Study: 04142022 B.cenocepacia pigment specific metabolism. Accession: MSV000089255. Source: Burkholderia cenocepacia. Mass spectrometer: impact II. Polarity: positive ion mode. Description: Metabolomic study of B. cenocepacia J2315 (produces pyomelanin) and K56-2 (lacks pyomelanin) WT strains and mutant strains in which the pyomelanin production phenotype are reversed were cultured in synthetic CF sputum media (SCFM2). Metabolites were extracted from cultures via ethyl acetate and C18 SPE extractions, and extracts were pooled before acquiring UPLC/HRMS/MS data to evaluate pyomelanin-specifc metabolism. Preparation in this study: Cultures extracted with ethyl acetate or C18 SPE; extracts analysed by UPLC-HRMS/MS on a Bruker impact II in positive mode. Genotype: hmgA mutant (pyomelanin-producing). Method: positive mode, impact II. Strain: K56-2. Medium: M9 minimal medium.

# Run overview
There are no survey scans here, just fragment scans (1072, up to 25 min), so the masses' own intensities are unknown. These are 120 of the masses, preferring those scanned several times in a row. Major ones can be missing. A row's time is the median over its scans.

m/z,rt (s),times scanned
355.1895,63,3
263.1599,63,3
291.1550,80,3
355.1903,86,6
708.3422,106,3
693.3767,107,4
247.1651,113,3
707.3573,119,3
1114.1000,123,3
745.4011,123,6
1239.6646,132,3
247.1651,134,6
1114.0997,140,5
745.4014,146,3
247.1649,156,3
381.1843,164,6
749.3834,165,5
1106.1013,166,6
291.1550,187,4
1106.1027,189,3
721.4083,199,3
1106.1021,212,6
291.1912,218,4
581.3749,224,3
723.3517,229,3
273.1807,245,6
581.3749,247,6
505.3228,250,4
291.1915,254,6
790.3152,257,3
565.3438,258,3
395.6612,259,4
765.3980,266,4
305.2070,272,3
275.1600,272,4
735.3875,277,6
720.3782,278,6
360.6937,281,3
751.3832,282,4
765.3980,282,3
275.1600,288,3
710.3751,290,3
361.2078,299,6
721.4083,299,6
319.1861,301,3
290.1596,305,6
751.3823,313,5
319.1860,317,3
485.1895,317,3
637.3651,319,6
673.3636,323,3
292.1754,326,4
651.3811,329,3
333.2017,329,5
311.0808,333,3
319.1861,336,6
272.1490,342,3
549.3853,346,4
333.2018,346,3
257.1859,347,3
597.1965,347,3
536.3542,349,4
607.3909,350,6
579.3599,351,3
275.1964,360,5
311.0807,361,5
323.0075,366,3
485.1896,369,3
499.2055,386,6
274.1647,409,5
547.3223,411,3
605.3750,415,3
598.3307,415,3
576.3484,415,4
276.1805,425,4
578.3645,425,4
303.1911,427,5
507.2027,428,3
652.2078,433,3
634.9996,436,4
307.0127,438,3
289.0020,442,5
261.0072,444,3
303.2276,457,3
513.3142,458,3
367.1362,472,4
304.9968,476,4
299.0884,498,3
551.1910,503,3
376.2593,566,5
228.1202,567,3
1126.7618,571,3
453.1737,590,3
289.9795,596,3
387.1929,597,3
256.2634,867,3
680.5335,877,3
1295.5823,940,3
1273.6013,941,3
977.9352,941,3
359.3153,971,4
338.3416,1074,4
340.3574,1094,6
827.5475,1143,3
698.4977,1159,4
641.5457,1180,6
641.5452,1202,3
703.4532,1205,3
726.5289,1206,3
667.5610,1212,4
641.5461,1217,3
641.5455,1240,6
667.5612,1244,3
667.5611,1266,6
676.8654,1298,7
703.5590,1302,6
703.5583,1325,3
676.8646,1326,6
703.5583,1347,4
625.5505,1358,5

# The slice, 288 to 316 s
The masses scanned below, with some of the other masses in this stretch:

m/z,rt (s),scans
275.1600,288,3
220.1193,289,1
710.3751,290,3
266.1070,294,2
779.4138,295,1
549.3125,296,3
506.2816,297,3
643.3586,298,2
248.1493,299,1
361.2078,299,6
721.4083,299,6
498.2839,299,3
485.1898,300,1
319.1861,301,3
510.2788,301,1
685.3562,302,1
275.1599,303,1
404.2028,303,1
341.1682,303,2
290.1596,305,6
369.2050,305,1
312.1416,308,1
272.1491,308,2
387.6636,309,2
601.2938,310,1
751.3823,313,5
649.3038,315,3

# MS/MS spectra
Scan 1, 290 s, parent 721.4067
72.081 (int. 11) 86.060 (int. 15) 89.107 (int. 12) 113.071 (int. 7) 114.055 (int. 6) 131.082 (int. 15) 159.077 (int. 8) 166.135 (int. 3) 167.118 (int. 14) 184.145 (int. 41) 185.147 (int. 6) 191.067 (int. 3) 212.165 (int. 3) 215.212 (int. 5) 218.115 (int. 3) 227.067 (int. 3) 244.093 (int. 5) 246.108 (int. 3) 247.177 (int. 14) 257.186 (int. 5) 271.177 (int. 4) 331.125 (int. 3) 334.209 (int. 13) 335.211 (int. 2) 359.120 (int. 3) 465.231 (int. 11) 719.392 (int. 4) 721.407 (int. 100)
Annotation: Low-mass fragments fit 167.118 C9H15N2O+, 159.077 C6H11N2O3+, 114.055 C5H8NO2+, 113.071 C5H9N2O+, 89.107 C4H13N2+, 86.060 C4H8NO+, 72.081 C4H10N+.

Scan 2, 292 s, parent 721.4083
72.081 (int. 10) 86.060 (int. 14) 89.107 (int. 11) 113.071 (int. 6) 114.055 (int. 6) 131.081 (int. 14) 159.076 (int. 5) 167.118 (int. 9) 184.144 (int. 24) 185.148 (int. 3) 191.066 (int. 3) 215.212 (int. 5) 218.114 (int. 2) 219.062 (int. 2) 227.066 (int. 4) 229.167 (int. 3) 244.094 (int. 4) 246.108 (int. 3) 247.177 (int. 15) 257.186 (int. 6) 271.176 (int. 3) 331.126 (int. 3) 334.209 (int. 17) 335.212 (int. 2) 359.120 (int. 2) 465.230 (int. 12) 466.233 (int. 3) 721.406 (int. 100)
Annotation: Ion formula probably C30H57N8O12+. Estimated probability 0.61.
Fragment ions: 721.406 = precursor | 465.230 = C17H33N6O9+ | 359.120 = C13H19N4O8+ | 334.209 = C13H28N5O5+ | 271.176 = C12H23N4O3+ | 257.186 = C13H25N2O3+ | 247.177 = C10H23N4O3+ | 246.108 = C9H16N3O5+ | 244.094 = C10H10N7O+ | 229.167 = C10H21N4O2+ | 227.066 = C9H11N2O5+ | 218.114 = C8H16N3O4+ | 215.212 = C12H27N2O+ | 191.066 = C6H11N2O5+ | 184.144 = C9H18N3O+ | 167.118 = C9H15N2O+ | 159.076 = C6H11N2O3+ | 114.055 = C5H8NO2+ | 113.071 = C5H9N2O+ | 89.107 = C4H13N2+ | 86.060 = C4H8NO+ | 72.081 = C4H10N+

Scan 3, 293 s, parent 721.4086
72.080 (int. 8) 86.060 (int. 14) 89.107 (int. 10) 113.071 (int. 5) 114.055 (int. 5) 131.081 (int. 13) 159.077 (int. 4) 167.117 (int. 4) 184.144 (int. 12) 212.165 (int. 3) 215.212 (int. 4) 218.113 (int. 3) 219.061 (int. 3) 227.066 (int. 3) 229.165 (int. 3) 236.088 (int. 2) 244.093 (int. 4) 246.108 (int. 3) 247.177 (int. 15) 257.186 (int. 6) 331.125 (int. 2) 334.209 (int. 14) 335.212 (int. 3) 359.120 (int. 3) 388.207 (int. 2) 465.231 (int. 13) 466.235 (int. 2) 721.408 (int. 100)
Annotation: Ion formula probably C30H57N8O12+. Estimated probability 0.61.
Fragment ions: 721.408 = precursor | 465.231 = C17H33N6O9+ | 334.209 = C13H28N5O5+ | 331.125 = C12H19N4O7+ | 257.186 = C13H25N2O3+ | 247.177 = C10H23N4O3+ | 246.108 = C9H16N3O5+ | 244.093 = C9H14N3O5+ | 229.165 = C10H21N4O2+ | 227.066 = C9H11N2O5+ | 219.061 = C7H11N2O6+ | 218.113 = C8H16N3O4+ | 215.212 = C12H27N2O+ | 212.165 = C12H22NO2+ | 184.144 = C9H18N3O+ | 167.117 = C9H15N2O+ | 159.077 = C6H11N2O3+ | 114.055 = C5H8NO2+ | 113.071 = C5H9N2O+ | 89.107 = C4H13N2+ | 86.060 = C4H8NO+ | 72.080 = C4H10N+

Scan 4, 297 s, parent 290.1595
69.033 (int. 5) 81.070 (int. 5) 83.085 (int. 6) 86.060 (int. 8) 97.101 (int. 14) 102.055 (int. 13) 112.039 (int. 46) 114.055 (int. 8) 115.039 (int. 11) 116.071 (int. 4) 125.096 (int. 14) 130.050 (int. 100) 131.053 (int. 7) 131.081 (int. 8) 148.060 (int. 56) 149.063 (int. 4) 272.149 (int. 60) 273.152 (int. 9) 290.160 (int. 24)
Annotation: Likely formula C13H23NO6 ([M+H]+, ion C13H24NO6+). Estimated probability 0.93. Class: Carboxylic acids and derivatives.
Structure candidates for C13H23NO6 [M+H]+, most likely first: 2-(3-hydroxyoctanoylamino)pentanedioic acid, CCCCCC(O)CC(=O)NC(CCC(=O)O)C(=O)O (in silico), p=15% | O=C(O)CCC(NC(=O)CCCCCCCO)C(=O)O (in silico), p=3% | not listed, p=82%
Fragment ions: 290.160 = precursor | 272.149 = C13H22NO5+ (H2O lost) | 148.060 = C5H10NO4+ | 130.050 = C5H8NO3+ | 125.096 = C8H13O+ | 116.071 = C5H10NO2+ | 115.039 = C5H7O3+ | 114.055 = C5H8NO2+ | 112.039 = C5H6NO2+ | 102.055 = C4H8NO2+ | 97.101 = C7H13+ | 86.060 = C4H8NO+ | 83.085 = C6H11+ | 81.070 = C6H9+ | 69.033 = C4H5O+

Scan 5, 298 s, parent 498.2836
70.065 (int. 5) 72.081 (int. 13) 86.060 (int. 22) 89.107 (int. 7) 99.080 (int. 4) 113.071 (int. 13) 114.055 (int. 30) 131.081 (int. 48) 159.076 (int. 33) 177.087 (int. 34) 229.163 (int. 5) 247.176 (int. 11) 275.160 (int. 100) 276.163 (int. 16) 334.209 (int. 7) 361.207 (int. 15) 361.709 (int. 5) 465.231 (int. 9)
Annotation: Low-mass fragments fit 159.076 C6H11N2O3+, 114.055 C5H8NO2+, 113.071 C5H9N2O+, 89.107 C4H13N2+, 86.060 C4H8NO+, 72.081 C4H10N+.

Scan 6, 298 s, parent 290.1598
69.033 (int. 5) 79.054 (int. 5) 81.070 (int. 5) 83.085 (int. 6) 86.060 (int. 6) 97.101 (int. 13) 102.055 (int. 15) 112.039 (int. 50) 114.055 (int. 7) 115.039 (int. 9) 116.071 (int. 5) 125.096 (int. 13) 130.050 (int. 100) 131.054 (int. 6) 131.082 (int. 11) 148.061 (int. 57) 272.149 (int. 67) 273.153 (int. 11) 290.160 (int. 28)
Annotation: Likely formula C13H23NO6 ([M+H]+, ion C13H24NO6+). Estimated probability 0.93. Class: Carboxylic acids and derivatives.
Structure candidates for C13H23NO6 [M+H]+, most likely first: 2-(3-hydroxyoctanoylamino)pentanedioic acid, CCCCCC(O)CC(=O)NC(CCC(=O)O)C(=O)O (in silico), p=15% | O=C(O)CCC(NC(=O)CCCCCCCO)C(=O)O (in silico), p=3% | not listed, p=82%
Fragment ions: 290.160 = precursor | 272.149 = C13H22NO5+ (H2O lost) | 148.061 = C5H10NO4+ | 130.050 = C5H8NO3+ | 125.096 = C8H13O+ | 116.071 = C5H10NO2+ | 115.039 = C5H7O3+ | 114.055 = C5H8NO2+ | 112.039 = C5H6NO2+ | 102.055 = C4H8NO2+ | 97.101 = C7H13+ | 86.060 = C4H8NO+ | 83.085 = C6H11+ | 81.070 = C6H9+ | 79.054 = C6H7+ | 69.033 = C4H5O+

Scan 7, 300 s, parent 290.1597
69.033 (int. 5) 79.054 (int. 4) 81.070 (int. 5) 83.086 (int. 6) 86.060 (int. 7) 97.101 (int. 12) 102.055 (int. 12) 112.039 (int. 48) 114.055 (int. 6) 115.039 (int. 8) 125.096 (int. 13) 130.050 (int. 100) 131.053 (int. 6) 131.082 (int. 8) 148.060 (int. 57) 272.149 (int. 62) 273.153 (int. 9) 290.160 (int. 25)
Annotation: Likely formula C13H23NO6 ([M+H]+, ion C13H24NO6+). Estimated probability 0.93. Class: Carboxylic acids and derivatives.
Structure candidates for C13H23NO6 [M+H]+, most likely first: 2-(3-hydroxyoctanoylamino)pentanedioic acid, CCCCCC(O)CC(=O)NC(CCC(=O)O)C(=O)O (in silico), p=15% | O=C(O)CCC(NC(=O)CCCCCCCO)C(=O)O (in silico), p=3% | not listed, p=82%
Fragment ions: 290.160 = precursor | 272.149 = C13H22NO5+ (H2O lost) | 148.060 = C5H10NO4+ | 130.050 = C5H8NO3+ | 125.096 = C8H13O+ | 115.039 = C5H7O3+ | 114.055 = C5H8NO2+ | 112.039 = C5H6NO2+ | 102.055 = C4H8NO2+ | 97.101 = C7H13+ | 86.060 = C4H8NO+ | 83.086 = C6H11+ | 81.070 = C6H9+ | 79.054 = C6H7+ | 69.033 = C4H5O+

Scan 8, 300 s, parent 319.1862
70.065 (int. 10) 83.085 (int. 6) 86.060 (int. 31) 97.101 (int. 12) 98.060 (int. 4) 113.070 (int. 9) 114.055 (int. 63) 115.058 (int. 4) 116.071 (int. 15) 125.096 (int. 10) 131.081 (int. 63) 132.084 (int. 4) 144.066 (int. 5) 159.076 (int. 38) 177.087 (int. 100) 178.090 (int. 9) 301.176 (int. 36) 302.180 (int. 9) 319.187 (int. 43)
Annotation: Likely formula C14H26N2O6 ([M+H]+, ion C14H27N2O6+). Estimated probability 0.94. Class: Carboxylic acids and derivatives.
Fragment ions: 319.187 = precursor | 301.176 = C14H25N2O5+ (H2O lost) | 177.087 = C6H13N2O4+ | 159.076 = C6H11N2O3+ | 144.066 = C6H10NO3+ | 125.096 = C8H13O+ | 116.071 = C5H10NO2+ | 114.055 = C5H8NO2+ | 113.070 = C5H9N2O+ | 98.060 = C5H8NO+ | 97.101 = C7H13+ | 86.060 = C4H8NO+ | 83.085 = C6H11+ | 70.065 = C4H8N+

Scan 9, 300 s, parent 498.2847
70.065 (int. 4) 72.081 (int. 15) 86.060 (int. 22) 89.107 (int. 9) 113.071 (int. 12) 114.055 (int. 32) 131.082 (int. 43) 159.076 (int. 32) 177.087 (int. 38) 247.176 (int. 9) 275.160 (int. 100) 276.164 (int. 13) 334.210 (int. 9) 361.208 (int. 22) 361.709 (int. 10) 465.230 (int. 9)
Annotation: Low-mass fragments fit 159.076 C6H11N2O3+, 114.055 C5H8NO2+, 113.071 C5H9N2O+, 89.107 C4H13N2+, 86.060 C4H8NO+, 72.081 C4H10N+.

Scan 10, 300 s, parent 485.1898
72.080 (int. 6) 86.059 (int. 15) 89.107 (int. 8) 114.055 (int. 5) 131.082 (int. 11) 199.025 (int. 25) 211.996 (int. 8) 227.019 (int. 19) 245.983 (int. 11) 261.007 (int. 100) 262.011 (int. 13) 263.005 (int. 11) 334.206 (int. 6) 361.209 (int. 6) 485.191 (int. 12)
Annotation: Low-mass fragments fit 114.055 C5H8NO2+, 89.107 C4H13N2+.

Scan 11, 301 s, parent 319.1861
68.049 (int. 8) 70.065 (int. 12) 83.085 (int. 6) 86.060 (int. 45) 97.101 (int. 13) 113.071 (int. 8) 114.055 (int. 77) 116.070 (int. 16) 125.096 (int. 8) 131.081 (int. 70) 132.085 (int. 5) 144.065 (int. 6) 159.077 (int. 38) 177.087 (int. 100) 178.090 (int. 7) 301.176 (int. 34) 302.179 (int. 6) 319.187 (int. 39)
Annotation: Likely formula C14H26N2O6 ([M+H]+, ion C14H27N2O6+). Estimated probability 0.94. Class: Carboxylic acids and derivatives.
Fragment ions: 319.187 = precursor | 301.176 = C14H25N2O5+ (H2O lost) | 177.087 = C6H13N2O4+ | 159.077 = C6H11N2O3+ | 144.065 = C6H10NO3+ | 125.096 = C8H13O+ | 116.070 = C5H10NO2+ | 114.055 = C5H8NO2+ | 113.071 = C5H9N2O+ | 97.101 = C7H13+ | 86.060 = C4H8NO+ | 83.085 = C6H11+ | 70.065 = C4H8N+ | 68.049 = C4H6N+

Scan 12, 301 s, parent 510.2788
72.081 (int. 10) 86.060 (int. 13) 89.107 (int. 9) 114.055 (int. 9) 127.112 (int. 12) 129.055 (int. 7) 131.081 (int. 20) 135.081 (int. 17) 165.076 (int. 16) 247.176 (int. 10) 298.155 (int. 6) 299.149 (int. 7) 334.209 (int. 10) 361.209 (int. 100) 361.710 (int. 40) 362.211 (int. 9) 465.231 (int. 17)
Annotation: Low-mass fragments fit 165.076 C6H13O5+, 135.081 C9H11O+, 129.055 C6H9O3+, 127.112 C8H15O+, 114.055 C5H8NO2+, 89.107 C4H13N2+, 86.060 C4H8NO+, 72.081 C4H10N+.

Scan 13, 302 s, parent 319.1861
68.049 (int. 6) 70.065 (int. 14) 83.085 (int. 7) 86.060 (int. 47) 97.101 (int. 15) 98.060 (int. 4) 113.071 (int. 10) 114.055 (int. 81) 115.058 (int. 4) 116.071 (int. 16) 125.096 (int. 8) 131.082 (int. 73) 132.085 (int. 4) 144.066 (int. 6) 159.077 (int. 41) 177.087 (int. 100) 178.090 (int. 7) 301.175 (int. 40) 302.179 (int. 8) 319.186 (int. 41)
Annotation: Likely formula C14H26N2O6 ([M+H]+, ion C14H27N2O6+). Estimated probability 0.94. Class: Carboxylic acids and derivatives.
Fragment ions: 319.186 = precursor | 301.175 = C14H25N2O5+ (H2O lost) | 177.087 = C6H13N2O4+ | 159.077 = C6H11N2O3+ | 144.066 = C6H10NO3+ | 125.096 = C8H13O+ | 116.071 = C5H10NO2+ | 114.055 = C5H8NO2+ | 113.071 = C5H9N2O+ | 98.060 = C5H8NO+ | 97.101 = C7H13+ | 86.060 = C4H8NO+ | 83.085 = C6H11+ | 70.065 = C4H8N+ | 68.049 = C4H6N+

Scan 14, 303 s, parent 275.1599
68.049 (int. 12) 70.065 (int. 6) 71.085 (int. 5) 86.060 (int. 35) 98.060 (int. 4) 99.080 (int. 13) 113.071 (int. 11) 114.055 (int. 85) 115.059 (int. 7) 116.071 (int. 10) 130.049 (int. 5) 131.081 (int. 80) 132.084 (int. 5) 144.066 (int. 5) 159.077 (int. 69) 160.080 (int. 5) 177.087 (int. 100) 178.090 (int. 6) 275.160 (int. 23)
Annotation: Likely formula C12H22N2O5 ([M+H]+, ion C12H23N2O5+). Estimated probability 0.97. Class: Carboxylic acids and derivatives.
Fragment ions: 275.160 = precursor | 177.087 = C6H13N2O4+ (C6H10O lost) | 159.077 = C6H11N2O3+ | 144.066 = C6H10NO3+ | 130.049 = C5H8NO3+ | 116.071 = C5H10NO2+ | 114.055 = C5H8NO2+ | 113.071 = C5H9N2O+ | 99.080 = C6H11O+ | 98.060 = C5H8NO+ | 86.060 = C4H8NO+ | 71.085 = C5H11+ | 70.065 = C4H8N+ | 68.049 = C4H6N+

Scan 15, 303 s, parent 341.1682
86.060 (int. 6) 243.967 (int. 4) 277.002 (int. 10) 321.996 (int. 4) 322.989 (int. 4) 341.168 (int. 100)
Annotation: Elutes with scan 8, and together they fit one molecule, C14H26N2O6, as [M+H]+ there and [M+Na]+ here. So this ion is probably C14H26N2NaO6+.

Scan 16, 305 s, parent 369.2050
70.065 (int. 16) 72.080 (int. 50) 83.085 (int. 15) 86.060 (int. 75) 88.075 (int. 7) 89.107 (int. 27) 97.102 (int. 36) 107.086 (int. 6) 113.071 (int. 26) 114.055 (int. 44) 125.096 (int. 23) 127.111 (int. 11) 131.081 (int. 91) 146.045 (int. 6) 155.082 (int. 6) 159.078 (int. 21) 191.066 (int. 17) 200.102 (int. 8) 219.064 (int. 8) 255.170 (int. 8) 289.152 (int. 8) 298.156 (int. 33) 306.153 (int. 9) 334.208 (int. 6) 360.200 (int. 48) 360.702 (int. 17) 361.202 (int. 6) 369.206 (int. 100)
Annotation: Low-mass fragments fit 146.045 C5H8NO4+, 125.096 C8H13O+, 114.055 C5H8NO2+, 113.071 C5H9N2O+, 89.107 C4H13N2+, 86.060 C4H8NO+, 83.085 C6H11+, 72.080 C4H10N+, 70.065 C4H8N+. Often a marker: 70.065 (proline immonium); isomers are possible.

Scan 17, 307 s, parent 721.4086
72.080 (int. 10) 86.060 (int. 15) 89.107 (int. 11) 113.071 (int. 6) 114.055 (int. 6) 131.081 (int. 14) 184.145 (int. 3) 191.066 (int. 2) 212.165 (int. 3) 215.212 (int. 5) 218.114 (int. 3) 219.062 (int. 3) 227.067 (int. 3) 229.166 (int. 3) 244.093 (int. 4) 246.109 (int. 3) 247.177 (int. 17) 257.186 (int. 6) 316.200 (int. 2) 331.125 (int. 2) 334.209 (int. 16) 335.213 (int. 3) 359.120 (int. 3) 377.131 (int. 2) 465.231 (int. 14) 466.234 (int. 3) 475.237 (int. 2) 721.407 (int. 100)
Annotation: Ion formula probably C30H57N8O12+. Estimated probability 0.61.
Fragment ions: 721.407 = precursor | 465.231 = C17H33N6O9+ | 334.209 = C13H28N5O5+ | 257.186 = C13H25N2O3+ | 247.177 = C10H23N4O3+ | 246.109 = C9H16N3O5+ | 229.166 = C10H21N4O2+ | 218.114 = C8H16N3O4+ | 215.212 = C12H27N2O+ | 212.165 = C12H22NO2+ | 191.066 = C6H11N2O5+ | 184.145 = C9H18N3O+ | 114.055 = C5H8NO2+ | 113.071 = C5H9N2O+ | 89.107 = C4H13N2+ | 86.060 = C4H8NO+ | 72.080 = C4H10N+

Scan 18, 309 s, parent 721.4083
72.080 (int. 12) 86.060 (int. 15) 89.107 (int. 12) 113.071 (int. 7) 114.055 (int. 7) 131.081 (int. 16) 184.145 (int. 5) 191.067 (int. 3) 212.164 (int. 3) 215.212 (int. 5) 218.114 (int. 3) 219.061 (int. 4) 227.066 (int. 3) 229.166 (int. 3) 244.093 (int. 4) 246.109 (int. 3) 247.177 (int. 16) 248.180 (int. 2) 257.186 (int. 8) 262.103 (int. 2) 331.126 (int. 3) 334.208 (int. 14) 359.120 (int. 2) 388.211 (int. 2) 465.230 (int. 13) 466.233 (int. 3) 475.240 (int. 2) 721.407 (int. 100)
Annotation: Ion formula probably C30H57N8O12+. Estimated probability 0.61.
Fragment ions: 721.407 = precursor | 475.240 = C20H35N4O9+ | 465.230 = C17H33N6O9+ | 388.211 = C22H30NO5+ | 334.208 = C13H28N5O5+ | 262.103 = C9H16N3O6+ | 257.186 = C13H25N2O3+ | 247.177 = C10H23N4O3+ | 229.166 = C10H21N4O2+ | 227.066 = C9H11N2O5+ | 219.061 = C7H11N2O6+ | 218.114 = C8H16N3O4+ | 215.212 = C12H27N2O+ | 212.164 = C12H22NO2+ | 184.145 = C9H18N3O+ | 114.055 = C5H8NO2+ | 113.071 = C5H9N2O+ | 89.107 = C4H13N2+ | 86.060 = C4H8NO+ | 72.080 = C4H10N+

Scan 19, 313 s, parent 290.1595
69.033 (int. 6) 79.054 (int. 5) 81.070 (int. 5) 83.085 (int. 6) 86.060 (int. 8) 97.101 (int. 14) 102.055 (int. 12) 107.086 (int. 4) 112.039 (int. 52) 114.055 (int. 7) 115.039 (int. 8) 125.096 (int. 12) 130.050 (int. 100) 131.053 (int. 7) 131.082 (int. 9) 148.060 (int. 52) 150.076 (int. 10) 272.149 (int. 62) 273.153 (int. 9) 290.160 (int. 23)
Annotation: Likely formula C13H23NO6 ([M+H]+, ion C13H24NO6+). Estimated probability 0.93. Class: Carboxylic acids and derivatives.
Structure candidates for C13H23NO6 [M+H]+, most likely first: 2-(3-hydroxyoctanoylamino)pentanedioic acid, CCCCCC(O)CC(=O)NC(CCC(=O)O)C(=O)O (in silico), p=15% | O=C(O)CCC(NC(=O)CCCCCCCO)C(=O)O (in silico), p=3% | not listed, p=82%
Fragment ions: 290.160 = precursor | 272.149 = C13H22NO5+ (H2O lost) | 150.076 = C5H12NO4+ | 148.060 = C5H10NO4+ | 130.050 = C5H8NO3+ | 125.096 = C8H13O+ | 115.039 = C5H7O3+ | 114.055 = C5H8NO2+ | 112.039 = C5H6NO2+ | 107.086 = C8H11+ | 102.055 = C4H8NO2+ | 97.101 = C7H13+ | 86.060 = C4H8NO+ | 83.085 = C6H11+ | 81.070 = C6H9+ | 79.054 = C6H7+ | 69.033 = C4H5O+

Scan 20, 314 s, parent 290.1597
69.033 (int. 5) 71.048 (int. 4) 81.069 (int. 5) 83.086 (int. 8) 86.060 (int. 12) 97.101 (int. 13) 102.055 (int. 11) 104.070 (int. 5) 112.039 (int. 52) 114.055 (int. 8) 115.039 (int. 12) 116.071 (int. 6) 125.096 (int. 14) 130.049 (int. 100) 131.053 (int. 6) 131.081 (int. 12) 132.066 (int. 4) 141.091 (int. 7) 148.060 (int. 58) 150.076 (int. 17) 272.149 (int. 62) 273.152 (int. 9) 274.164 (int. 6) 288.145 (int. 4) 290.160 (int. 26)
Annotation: Likely formula C13H23NO6 ([M+H]+, ion C13H24NO6+). Estimated probability 0.92. Class: Carboxylic acids and derivatives.
Structure candidates for C13H23NO6 [M+H]+, most likely first: 2-(3-hydroxyoctanoylamino)pentanedioic acid, CCCCCC(O)CC(=O)NC(CCC(=O)O)C(=O)O (in silico), p=15% | O=C(O)CCC(NC(=O)CCCCCCCO)C(=O)O (in silico), p=3% | not listed, p=82%
Fragment ions: 290.160 = precursor | 272.149 = C13H22NO5+ (H2O lost) | 150.076 = C5H12NO4+ | 148.060 = C5H10NO4+ | 141.091 = C8H13O2+ | 132.066 = C5H10NO3+ | 130.049 = C5H8NO3+ | 125.096 = C8H13O+ | 116.071 = C5H10NO2+ | 115.039 = C5H7O3+ | 114.055 = C5H8NO2+ | 112.039 = C5H6NO2+ | 104.070 = C4H10NO2+ | 102.055 = C4H8NO2+ | 97.101 = C7H13+ | 86.060 = C4H8NO+ | 83.086 = C6H11+ | 81.069 = C6H9+ | 71.048 = C4H7O+ | 69.033 = C4H5O+

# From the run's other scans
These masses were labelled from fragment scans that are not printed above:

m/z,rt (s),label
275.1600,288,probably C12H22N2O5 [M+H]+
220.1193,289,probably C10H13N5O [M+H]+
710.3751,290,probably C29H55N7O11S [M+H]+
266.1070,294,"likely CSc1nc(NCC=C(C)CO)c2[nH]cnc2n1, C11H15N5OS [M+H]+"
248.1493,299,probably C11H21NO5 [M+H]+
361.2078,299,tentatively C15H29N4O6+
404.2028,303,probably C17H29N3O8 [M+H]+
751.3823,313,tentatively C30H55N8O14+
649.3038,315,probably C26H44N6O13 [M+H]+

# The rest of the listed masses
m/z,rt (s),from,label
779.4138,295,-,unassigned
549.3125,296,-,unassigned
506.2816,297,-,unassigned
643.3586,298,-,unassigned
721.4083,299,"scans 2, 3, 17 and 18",tentatively C30H57N8O12+
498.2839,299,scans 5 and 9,unassigned
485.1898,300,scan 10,unassigned
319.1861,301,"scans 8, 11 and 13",probably C14H26N2O6 [M+H]+
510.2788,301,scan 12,unassigned
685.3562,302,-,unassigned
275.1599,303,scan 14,probably C12H22N2O5 [M+H]+
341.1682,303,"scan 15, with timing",probably [M+Na]+ of the molecule that gives 319.1861 (C14H26N2O6)
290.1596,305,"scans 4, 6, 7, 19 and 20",probably C13H23NO6 [M+H]+
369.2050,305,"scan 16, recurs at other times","unassigned (perhaps background, or a peak's tail)"
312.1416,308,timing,probably [M+Na]+ of the molecule that gives 290.1596 (C13H23NO6)
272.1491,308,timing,probably [M+H-H2O]+ of the molecule that gives 290.1596 (C13H23NO6)
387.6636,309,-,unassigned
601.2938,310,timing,probably [2M+Na]+ of the molecule that gives 290.1596 (C13H23NO6)

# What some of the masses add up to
- At 301 s, 2 masses probably come from one molecule, C14H26N2O6: 319.1861 [M+H]+ and 341.1682 [M+Na]+.
- At 305 s, 4 masses probably come from one molecule, C13H23NO6: 290.1596 [M+H]+, 312.1416 [M+Na]+, 272.1491 [M+H-H2O]+ and 601.2938 [2M+Na]+.